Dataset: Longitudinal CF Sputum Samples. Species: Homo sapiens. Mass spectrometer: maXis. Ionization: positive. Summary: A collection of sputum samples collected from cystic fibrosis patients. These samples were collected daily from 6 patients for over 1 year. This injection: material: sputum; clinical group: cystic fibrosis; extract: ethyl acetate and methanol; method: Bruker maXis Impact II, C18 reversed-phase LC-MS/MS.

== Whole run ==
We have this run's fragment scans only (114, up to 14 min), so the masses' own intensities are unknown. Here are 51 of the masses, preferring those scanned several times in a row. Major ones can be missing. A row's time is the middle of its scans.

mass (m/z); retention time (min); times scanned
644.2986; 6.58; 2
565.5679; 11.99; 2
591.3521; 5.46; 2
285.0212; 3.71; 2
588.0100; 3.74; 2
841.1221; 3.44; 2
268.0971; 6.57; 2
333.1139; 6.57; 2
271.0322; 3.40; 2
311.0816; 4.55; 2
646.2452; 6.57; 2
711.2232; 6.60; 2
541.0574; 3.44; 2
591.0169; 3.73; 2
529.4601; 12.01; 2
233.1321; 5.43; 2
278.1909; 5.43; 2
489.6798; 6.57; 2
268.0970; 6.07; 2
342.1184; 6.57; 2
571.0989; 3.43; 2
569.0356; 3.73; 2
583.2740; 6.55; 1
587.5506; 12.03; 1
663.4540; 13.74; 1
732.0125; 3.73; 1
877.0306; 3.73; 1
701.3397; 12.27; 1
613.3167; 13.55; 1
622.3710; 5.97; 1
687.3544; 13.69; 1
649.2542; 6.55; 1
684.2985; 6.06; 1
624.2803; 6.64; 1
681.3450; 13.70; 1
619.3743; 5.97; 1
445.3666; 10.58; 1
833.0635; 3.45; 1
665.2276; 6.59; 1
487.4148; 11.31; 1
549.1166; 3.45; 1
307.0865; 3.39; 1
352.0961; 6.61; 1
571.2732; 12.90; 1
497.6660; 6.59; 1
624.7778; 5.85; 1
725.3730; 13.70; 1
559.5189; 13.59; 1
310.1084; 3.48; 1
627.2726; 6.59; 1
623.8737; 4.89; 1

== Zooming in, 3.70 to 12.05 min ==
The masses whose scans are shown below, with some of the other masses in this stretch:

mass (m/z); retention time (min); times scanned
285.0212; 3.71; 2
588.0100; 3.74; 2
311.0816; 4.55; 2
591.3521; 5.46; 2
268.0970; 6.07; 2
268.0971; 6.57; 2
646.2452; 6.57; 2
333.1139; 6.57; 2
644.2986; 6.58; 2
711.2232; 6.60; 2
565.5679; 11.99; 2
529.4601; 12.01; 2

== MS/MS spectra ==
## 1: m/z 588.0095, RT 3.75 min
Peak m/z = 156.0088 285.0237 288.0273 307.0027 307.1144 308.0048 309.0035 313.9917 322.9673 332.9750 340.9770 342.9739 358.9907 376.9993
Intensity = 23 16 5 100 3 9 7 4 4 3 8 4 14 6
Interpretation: Formula candidates: C20H14NO20+ 0.10. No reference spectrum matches.

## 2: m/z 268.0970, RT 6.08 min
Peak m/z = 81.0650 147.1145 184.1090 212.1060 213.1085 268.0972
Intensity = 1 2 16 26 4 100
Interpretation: Ion formula C16H14NO3+; adduct and structure open. Likely class: Coumarins and derivatives. A better scan would help confirm this.
Peak formulas, by exact mass: m/z 212.1060 C14H14NO+; m/z 268.0972 precursor

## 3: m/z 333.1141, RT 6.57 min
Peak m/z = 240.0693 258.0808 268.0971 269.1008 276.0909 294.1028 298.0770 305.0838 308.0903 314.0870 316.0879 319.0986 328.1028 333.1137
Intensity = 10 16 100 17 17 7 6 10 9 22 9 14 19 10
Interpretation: Reads as metal adduct ion.

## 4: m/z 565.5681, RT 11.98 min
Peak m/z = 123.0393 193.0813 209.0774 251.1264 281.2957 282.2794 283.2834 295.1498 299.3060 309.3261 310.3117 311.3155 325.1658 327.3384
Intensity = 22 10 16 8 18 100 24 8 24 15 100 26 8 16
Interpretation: [M+H]+ of C36H72N2O2; a weak lead is N-[2-(hexadecanoylamino)ethyl]octadecanamide, CCCCCCCCCCCCCCCCCC(=O)NCCNC(=O)CCCCCCCCCCCCCCC or something close to it. A better scan would help confirm this.
Peak formulas, by exact mass: m/z 281.2957 C18H37N2+; m/z 282.2794 C18H36NO+; m/z 299.3060 C18H39N2O+; m/z 309.3261 C20H41N2+; m/z 310.3117 C20H40NO+; m/z 327.3384 C20H43N2O+

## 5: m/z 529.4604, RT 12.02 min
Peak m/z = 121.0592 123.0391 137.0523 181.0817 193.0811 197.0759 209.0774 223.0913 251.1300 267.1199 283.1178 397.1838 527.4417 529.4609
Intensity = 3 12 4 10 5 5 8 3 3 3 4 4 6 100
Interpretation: Tentative composition C33H62NaO3+. Another ion of the same compound would help confirm this.

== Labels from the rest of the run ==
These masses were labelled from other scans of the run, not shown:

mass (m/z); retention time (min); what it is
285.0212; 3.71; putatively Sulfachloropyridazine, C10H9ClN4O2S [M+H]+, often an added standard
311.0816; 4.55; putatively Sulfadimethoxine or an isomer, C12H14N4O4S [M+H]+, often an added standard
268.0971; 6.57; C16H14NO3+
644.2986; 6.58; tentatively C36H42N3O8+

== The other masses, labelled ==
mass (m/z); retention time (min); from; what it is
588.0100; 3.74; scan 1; unassigned
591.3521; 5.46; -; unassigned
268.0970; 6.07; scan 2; probably C16H14NO3+
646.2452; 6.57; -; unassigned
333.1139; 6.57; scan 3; probably a metal adduct ion
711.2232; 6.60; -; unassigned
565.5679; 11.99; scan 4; tentatively N-[2-(hexadecanoylamino)ethyl]octadecanamide or an isomer, C36H72N2O2 [M+H]+, usually a lab contaminant
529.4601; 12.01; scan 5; tentatively C33H62NaO3+